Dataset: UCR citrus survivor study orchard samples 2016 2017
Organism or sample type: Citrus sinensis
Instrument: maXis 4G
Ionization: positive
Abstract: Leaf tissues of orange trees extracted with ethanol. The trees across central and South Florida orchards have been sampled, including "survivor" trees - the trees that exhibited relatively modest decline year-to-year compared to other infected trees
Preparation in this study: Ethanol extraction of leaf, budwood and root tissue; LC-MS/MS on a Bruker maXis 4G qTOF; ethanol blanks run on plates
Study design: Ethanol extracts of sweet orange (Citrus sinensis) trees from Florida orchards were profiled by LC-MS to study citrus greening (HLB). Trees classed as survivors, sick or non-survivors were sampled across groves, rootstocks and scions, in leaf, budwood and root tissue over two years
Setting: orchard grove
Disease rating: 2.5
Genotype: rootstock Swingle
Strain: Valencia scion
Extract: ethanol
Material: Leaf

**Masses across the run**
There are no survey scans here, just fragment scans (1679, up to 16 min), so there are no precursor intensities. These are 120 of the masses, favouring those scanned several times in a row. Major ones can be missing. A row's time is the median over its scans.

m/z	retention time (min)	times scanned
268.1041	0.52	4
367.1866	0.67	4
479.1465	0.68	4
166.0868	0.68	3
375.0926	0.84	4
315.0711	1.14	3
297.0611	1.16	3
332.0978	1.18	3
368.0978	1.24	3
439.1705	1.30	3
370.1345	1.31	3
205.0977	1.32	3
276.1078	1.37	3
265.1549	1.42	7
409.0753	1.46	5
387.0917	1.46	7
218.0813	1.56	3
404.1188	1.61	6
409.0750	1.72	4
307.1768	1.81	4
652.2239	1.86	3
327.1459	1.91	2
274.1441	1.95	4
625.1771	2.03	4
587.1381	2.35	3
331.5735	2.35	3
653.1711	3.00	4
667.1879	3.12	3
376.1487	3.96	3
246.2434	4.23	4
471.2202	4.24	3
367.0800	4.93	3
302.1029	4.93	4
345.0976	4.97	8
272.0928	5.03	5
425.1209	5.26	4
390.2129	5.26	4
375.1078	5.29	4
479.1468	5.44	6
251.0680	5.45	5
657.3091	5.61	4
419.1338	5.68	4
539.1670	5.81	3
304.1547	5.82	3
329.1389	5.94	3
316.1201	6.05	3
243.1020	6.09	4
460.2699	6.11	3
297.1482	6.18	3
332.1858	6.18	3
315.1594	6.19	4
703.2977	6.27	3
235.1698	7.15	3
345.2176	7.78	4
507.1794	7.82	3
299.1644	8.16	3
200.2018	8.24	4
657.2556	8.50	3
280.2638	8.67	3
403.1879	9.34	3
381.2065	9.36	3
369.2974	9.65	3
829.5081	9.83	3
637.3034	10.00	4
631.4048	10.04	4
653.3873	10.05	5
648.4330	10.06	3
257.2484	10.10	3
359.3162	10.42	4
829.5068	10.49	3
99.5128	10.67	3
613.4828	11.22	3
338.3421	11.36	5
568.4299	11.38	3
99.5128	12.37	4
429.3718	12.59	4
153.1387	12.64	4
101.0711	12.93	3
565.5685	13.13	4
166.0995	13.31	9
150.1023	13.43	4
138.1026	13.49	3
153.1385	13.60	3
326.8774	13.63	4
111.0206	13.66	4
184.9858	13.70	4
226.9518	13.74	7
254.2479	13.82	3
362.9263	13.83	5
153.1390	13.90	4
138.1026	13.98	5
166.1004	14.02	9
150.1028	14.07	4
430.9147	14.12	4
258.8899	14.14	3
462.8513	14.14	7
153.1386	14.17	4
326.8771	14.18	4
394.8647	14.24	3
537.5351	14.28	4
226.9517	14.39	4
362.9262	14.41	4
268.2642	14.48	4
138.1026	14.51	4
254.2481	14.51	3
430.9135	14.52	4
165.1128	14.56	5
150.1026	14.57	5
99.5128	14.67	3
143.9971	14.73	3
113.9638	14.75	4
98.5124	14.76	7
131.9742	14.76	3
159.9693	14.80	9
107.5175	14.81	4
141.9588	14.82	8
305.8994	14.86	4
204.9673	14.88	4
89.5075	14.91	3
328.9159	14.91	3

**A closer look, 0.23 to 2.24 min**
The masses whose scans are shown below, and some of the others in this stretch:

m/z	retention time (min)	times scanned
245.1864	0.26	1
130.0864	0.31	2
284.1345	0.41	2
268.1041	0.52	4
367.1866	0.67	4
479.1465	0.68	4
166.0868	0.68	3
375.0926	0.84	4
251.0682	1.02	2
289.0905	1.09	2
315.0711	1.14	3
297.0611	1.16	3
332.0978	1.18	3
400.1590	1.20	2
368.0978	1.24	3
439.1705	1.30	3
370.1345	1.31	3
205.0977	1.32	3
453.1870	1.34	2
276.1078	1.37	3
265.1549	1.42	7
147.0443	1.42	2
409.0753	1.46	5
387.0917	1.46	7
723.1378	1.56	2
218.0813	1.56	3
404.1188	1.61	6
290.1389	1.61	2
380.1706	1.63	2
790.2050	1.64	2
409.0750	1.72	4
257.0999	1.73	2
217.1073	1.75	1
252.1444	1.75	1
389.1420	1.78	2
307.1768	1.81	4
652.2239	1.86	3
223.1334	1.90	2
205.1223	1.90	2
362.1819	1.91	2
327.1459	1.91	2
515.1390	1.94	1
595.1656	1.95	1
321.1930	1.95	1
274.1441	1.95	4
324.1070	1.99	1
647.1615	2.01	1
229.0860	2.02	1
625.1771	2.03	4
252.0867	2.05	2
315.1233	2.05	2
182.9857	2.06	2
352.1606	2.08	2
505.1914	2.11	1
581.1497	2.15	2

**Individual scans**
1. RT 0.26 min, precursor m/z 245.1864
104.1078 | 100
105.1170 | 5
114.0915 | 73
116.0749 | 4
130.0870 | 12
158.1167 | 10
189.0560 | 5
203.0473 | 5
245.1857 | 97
C12H25N2O3+; most likely C12H24N2O3 as [M+H]+. No structure assigned. Estimated probability 0.75. Class: Carboxylic acids and derivatives.
Peak formulas, by exact mass:
104.1078 C5H14NO+
114.0915 C6H12NO+
130.0870 C6H12NO2+
245.1857 C12H25N2O3+ (precursor)

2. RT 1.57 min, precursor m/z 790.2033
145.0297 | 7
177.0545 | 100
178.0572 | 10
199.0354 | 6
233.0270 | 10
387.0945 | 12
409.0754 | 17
[2M+NH4]+ of C16H18O11; best candidate, uncertain: O-Feruloylgalactaric acid, COc1cc(C=CC(=O)OC(C(=O)O)C(O)C(O)C(O)C(=O)O)ccc1O. Another ion of the same compound would help confirm this. Estimated probability 0.65.
Peak formulas, by exact mass:
145.0297 C9H5O2+
177.0545 C10H9O3+
387.0945 C16H19O11+

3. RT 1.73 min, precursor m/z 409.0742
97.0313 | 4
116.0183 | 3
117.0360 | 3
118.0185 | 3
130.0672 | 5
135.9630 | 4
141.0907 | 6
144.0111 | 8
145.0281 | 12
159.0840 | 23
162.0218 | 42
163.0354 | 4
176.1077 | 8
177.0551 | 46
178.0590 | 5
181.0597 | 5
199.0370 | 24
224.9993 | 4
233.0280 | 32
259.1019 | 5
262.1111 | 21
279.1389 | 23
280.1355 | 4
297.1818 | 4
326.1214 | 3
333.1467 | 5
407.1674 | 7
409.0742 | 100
Comes out with scan 2, and the two masses fit one molecule, C16H18O11, as [2M+NH4]+ there and [M+Na]+ here. [M+Na]+ of C16H18O11; probably O-Feruloylgalactaric acid, COc1cc(C=CC(=O)OC(C(=O)O)C(O)C(O)C(O)C(=O)O)ccc1O or a near isomer.

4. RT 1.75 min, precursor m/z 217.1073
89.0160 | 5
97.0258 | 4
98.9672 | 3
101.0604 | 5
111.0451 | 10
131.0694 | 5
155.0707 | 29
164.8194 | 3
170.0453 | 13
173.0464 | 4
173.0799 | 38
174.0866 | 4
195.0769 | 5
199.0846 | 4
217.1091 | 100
Low-mass fragments fit 155.0707 C8H11O3+, 101.0604 C5H9O2+. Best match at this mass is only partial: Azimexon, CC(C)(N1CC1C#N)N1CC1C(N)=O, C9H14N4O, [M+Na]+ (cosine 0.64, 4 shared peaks).

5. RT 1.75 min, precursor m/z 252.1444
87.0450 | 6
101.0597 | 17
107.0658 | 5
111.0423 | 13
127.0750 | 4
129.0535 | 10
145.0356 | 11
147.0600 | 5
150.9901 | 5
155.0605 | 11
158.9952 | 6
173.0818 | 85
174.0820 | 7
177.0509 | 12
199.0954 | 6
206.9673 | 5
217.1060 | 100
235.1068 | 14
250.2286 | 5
Best ion formula, uncertain: C10H22NO6+. The call may need more than this one scan.

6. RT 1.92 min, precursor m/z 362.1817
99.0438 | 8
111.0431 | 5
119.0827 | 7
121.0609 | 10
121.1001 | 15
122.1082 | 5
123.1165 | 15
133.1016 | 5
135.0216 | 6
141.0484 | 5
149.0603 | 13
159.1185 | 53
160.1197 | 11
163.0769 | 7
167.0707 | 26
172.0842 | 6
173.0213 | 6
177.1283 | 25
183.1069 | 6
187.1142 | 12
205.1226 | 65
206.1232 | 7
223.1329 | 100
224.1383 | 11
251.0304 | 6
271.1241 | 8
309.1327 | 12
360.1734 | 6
C16H28NO8+; most likely C16H24O8 as [M+NH4]+. No structure assigned. Estimated probability 0.84.
Peak formulas, by exact mass:
99.0438 C5H7O2+
123.1165 C9H15+
133.1016 C10H13+
149.0603 C9H9O2+
167.0707 C9H11O3+
177.1283 C12H17O+
205.1226 C13H17O2+
223.1329 C13H19O3+
309.1327 C16H21O6+

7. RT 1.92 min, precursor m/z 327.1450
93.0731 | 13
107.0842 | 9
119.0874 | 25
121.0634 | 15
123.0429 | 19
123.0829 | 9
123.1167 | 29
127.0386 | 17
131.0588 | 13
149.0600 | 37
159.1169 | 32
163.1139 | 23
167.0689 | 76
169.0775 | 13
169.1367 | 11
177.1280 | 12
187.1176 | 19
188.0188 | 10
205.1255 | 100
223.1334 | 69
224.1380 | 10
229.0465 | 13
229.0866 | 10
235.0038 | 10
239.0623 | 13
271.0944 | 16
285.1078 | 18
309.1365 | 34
Low-mass fragments fit 159.1169 C12H15+, 123.1167 C9H15+.

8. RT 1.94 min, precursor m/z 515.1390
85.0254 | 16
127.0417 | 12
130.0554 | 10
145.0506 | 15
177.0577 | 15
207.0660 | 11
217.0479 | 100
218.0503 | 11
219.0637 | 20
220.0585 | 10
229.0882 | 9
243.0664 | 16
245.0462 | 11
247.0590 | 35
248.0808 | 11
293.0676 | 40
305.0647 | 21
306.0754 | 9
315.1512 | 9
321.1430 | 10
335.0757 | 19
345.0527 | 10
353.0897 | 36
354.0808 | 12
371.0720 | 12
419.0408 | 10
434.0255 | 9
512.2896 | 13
Best ion formula, uncertain: C22H27O14+. This scan alone may not settle the call.

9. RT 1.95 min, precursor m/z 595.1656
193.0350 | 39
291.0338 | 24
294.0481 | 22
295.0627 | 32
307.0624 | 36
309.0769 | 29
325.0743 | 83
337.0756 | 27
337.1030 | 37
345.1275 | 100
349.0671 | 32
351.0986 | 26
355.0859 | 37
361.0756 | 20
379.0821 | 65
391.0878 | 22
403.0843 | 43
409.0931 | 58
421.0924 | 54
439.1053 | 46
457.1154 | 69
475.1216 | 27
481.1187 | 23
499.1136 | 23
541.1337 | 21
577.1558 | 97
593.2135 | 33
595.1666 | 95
Composition C27H31O15+; not identified further. This scan alone may not settle the call.

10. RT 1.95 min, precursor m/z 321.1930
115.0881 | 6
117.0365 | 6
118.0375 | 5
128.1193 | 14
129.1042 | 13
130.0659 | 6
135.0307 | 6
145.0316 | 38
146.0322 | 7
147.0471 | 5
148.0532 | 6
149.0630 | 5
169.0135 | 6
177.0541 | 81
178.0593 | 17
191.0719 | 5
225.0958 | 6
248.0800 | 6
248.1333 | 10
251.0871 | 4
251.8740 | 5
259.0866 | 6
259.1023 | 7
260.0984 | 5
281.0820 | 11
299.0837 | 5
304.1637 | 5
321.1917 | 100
C16H25N4O3+; most likely C16H24N4O3 as [M+H]+. No structure assigned. Estimated probability 0.88. Class: Cinnamic acids and derivatives. This scan alone may not settle the call.
Peak formulas, by exact mass:
128.1193 C6H14N3+
130.0659 C9H8N+
135.0307 C5H3N4O+
177.0541 C10H9O3+
321.1917 C16H25N4O3+ (precursor)
Possible structures for C16H24N4O3 [M+H]+ (probability):
COc1cc(C=CC(=O)NCCCCCNC(=N)N)ccc1O (in silico) (0.16)
CNCCCCN=C(N)NC(=O)C=Cc1ccc(O)c(OC)c1 (0.04)
none of these (0.80)

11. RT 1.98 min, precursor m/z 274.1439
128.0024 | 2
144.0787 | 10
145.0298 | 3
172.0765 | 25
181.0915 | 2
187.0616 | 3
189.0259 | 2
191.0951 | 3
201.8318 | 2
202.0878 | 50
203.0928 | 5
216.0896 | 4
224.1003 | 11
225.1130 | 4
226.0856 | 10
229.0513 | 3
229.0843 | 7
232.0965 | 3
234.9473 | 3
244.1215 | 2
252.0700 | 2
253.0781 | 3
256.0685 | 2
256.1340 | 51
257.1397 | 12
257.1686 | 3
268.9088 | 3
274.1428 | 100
Composition C16H20NO3+; not identified further. This scan alone may not settle the call.

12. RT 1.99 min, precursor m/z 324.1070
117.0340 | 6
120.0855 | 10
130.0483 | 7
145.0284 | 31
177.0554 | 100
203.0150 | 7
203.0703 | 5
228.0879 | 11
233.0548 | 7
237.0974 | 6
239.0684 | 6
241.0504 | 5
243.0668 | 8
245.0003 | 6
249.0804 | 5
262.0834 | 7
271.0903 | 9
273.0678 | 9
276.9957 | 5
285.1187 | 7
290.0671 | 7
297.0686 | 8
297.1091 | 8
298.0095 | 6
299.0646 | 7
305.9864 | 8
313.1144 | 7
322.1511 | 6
Best ion formula, uncertain: C15H18NO7+. This scan alone may not settle the call. Estimated probability 0.71.
Peak formulas, by exact mass:
117.0340 C8H5O+
145.0284 C9H5O2+
177.0554 C10H9O3+
203.0703 C12H11O3+
228.0879 C10H14NO5+
241.0504 C14H9O4+
290.0671 C14H12NO6+

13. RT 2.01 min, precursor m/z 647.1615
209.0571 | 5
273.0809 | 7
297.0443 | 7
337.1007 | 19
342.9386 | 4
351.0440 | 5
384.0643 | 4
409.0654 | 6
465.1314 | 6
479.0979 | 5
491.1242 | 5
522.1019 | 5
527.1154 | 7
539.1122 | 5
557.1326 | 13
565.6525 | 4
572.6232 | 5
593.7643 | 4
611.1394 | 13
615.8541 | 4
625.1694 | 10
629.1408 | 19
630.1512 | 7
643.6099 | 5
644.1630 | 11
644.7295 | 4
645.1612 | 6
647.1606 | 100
Best ion formula, uncertain: C28H32NaO16+. This scan alone may not settle the call.

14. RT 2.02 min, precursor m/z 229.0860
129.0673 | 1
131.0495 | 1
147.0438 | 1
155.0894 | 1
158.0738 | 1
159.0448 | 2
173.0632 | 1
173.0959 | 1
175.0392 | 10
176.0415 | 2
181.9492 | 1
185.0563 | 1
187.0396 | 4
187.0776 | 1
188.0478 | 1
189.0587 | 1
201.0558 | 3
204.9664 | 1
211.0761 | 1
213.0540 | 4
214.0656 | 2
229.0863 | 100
C14H13O3+; most likely C14H12O3 as [M+H]+. No structure assigned. Estimated probability 0.80. Class: Coumarins and derivatives. This scan alone may not settle the call.
Peak formulas, by exact mass:
131.0495 C9H7O+
147.0438 C9H7O2+
159.0448 C10H7O2+
173.0959 C12H13O+
175.0392 C10H7O3+
187.0396 C11H7O3+
201.0558 C12H9O3+
211.0761 C14H11O2+
229.0863 C14H13O3+ (precursor)
Possible structures for C14H12O3 [M+H]+ (probability):
Seselin, CC1(C)C=Cc2c(ccc3ccc(=O)oc23)O1 (0.08)
angenomalin, C=C(C)C1Cc2c(ccc3ccc(=O)oc23)O1 (0.07)
none of these (0.85)

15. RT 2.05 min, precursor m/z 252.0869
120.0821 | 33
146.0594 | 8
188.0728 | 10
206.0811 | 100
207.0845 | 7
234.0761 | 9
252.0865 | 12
C12H14NO5+; most likely C12H13NO5 as [M+H]+. No structure assigned. This scan alone may not settle the call. Estimated probability 0.77.
Peak formulas, by exact mass:
146.0594 C9H8NO+
206.0811 C11H12NO3+
234.0761 C12H12NO4+
252.0865 C12H14NO5+ (precursor)
Possible structures for C12H13NO5 [M+H]+ (probability):
n-carboxyacetyl-d-phenylalanine, O=C(O)CC(=O)NC(Cc1ccccc1)C(=O)O (0.30)
2-[(2-methoxy-2-oxoacetyl)amino]-3-phenylpropanoic acid, COC(=O)C(=O)NC(Cc1ccccc1)C(=O)O (in silico) (0.03)
none of these (0.67)

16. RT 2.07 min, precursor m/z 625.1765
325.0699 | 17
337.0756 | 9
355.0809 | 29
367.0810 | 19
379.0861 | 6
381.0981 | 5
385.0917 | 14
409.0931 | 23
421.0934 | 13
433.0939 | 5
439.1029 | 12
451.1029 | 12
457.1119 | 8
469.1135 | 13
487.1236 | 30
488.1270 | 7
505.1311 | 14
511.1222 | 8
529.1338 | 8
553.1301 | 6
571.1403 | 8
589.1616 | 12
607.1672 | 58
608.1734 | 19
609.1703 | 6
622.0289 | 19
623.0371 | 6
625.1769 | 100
Composition C28H33O16+; not identified further.

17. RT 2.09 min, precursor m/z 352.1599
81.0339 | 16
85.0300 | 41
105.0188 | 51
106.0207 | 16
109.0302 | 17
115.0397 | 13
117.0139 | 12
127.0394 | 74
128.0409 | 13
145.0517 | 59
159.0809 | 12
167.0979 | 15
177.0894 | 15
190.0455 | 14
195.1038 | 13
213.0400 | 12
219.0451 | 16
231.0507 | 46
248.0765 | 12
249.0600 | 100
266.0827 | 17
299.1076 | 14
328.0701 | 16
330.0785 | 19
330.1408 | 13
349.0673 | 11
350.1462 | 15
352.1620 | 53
Best ion formula, uncertain: C14H26NO9+.

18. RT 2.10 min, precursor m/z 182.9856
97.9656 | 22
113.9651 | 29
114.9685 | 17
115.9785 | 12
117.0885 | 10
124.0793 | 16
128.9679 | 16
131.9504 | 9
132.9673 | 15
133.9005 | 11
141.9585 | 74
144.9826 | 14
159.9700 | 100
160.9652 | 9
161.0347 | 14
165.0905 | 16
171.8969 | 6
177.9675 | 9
Reads as inorganic or metal-containing ion. Estimated probability 0.65.

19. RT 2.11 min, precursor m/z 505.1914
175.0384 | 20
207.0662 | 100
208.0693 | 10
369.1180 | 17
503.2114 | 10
C22H33O13+; most likely C22H32O13 as [M+H]+. No structure assigned. This scan alone may not settle the call. Estimated probability 0.75.
Peak formulas, by exact mass:
175.0384 C10H7O3+
207.0662 C11H11O4+
369.1180 C17H21O9+
Possible structures for C22H32O13 [M+H]+ (probability):
COc1cc(C=CC(=O)OCC2OC(OCC(C)(O)C(O)CO)C(O)C(O)C2O)cc(OC)c1O (0.15)
COc1cc(C=CC(=O)OCC2OC(OCC(O)C(C)(O)CO)C(O)C(O)C2O)cc(OC)c1O (0.09)
none of these (0.76)

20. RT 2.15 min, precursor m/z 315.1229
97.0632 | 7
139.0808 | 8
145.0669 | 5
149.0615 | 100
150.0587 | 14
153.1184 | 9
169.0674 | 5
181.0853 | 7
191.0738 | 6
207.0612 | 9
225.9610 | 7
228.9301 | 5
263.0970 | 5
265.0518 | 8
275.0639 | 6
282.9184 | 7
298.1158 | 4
Composition C18H19O5+; not identified further. This scan alone may not settle the call. Some main peaks are unassigned, so the spectrum may be mixed.

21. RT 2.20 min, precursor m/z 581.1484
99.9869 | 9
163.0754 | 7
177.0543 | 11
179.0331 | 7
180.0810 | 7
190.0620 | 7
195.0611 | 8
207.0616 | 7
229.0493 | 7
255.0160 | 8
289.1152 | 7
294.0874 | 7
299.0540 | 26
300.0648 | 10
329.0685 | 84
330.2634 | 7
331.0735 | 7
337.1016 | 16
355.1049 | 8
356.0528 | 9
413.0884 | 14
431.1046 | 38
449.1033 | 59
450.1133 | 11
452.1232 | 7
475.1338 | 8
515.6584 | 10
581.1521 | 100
Best ion formula, uncertain: C26H29O15+.

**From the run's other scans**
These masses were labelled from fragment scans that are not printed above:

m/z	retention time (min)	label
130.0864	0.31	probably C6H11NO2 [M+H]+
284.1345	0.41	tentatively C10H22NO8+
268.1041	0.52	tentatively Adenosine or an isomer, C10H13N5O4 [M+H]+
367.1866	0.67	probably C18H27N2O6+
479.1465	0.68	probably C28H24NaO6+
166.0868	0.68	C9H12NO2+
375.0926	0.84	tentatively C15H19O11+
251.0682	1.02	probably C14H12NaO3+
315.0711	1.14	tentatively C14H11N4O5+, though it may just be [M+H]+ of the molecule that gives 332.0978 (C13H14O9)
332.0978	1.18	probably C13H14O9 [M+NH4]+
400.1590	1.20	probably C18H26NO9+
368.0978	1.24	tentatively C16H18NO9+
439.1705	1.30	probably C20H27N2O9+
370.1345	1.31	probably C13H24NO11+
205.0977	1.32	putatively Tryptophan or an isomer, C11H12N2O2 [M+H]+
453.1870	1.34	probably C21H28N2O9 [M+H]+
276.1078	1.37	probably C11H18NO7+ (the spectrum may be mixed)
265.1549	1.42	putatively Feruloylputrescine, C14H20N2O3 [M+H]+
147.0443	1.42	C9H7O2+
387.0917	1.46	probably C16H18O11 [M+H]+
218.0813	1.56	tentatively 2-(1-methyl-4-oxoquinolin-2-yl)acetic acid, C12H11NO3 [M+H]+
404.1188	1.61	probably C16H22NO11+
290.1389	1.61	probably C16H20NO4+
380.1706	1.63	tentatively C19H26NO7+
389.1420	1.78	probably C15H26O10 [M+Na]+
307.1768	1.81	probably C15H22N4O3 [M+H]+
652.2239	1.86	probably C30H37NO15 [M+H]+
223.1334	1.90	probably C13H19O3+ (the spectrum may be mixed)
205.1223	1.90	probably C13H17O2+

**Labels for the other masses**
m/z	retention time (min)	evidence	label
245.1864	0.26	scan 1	probably C12H24N2O3 [M+H]+
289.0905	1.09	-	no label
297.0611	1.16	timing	probably [M+H-H2O]+ of the molecule that gives 332.0978 (C13H14O9)
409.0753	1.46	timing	probably [M+Na]+ of the molecule that gives 387.0917 (C16H18O11)
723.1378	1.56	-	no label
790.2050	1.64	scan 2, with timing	probably [2M+NH4]+ of the molecule that gives 409.0750 (likely O-Feruloylgalactaric acid or an isomer)
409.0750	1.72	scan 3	likely O-Feruloylgalactaric acid or an isomer, C16H18O11 [M+Na]+
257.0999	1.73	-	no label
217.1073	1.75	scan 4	no label
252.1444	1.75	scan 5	tentatively C10H22NO6+
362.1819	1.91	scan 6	probably C16H24O8 [M+NH4]+
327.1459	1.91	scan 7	no label
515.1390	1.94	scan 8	tentatively C22H27O14+
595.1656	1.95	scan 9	probably C27H31O15+
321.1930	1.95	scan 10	probably C16H24N4O3 [M+H]+
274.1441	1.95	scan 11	probably C16H20NO3+
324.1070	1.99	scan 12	tentatively C15H18NO7+
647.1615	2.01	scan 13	tentatively C28H32NaO16+
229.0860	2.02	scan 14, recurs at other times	probably C14H12O3 [M+H]+ (perhaps background, or a peak's tail)
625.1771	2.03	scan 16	probably C28H33O16+
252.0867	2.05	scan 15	probably C12H13NO5 [M+H]+
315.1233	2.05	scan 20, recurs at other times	probably C18H19O5+ (the spectrum may be mixed) (perhaps background, or a peak's tail)
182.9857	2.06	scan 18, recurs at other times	probably an inorganic or metal-containing ion (perhaps background, or a peak's tail)
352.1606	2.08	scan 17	tentatively C14H26NO9+
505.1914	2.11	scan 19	probably C22H32O13 [M+H]+
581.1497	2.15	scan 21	tentatively C26H29O15+

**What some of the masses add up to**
- At 1.18 min, 2 masses probably come from one molecule, C13H14O9: 332.0978 [M+NH4]+ and 297.0611 [M+H-H2O]+.
- At 1.46 min, 2 masses probably come from one molecule, C16H18O11: 387.0917 [M+H]+ and 409.0753 [M+Na]+.
- At 1.72 min, 2 masses probably come from one molecule, likely O-Feruloylgalactaric acid or an isomer (C16H18O11): 409.0750 [M+Na]+ and 790.2050 [2M+NH4]+.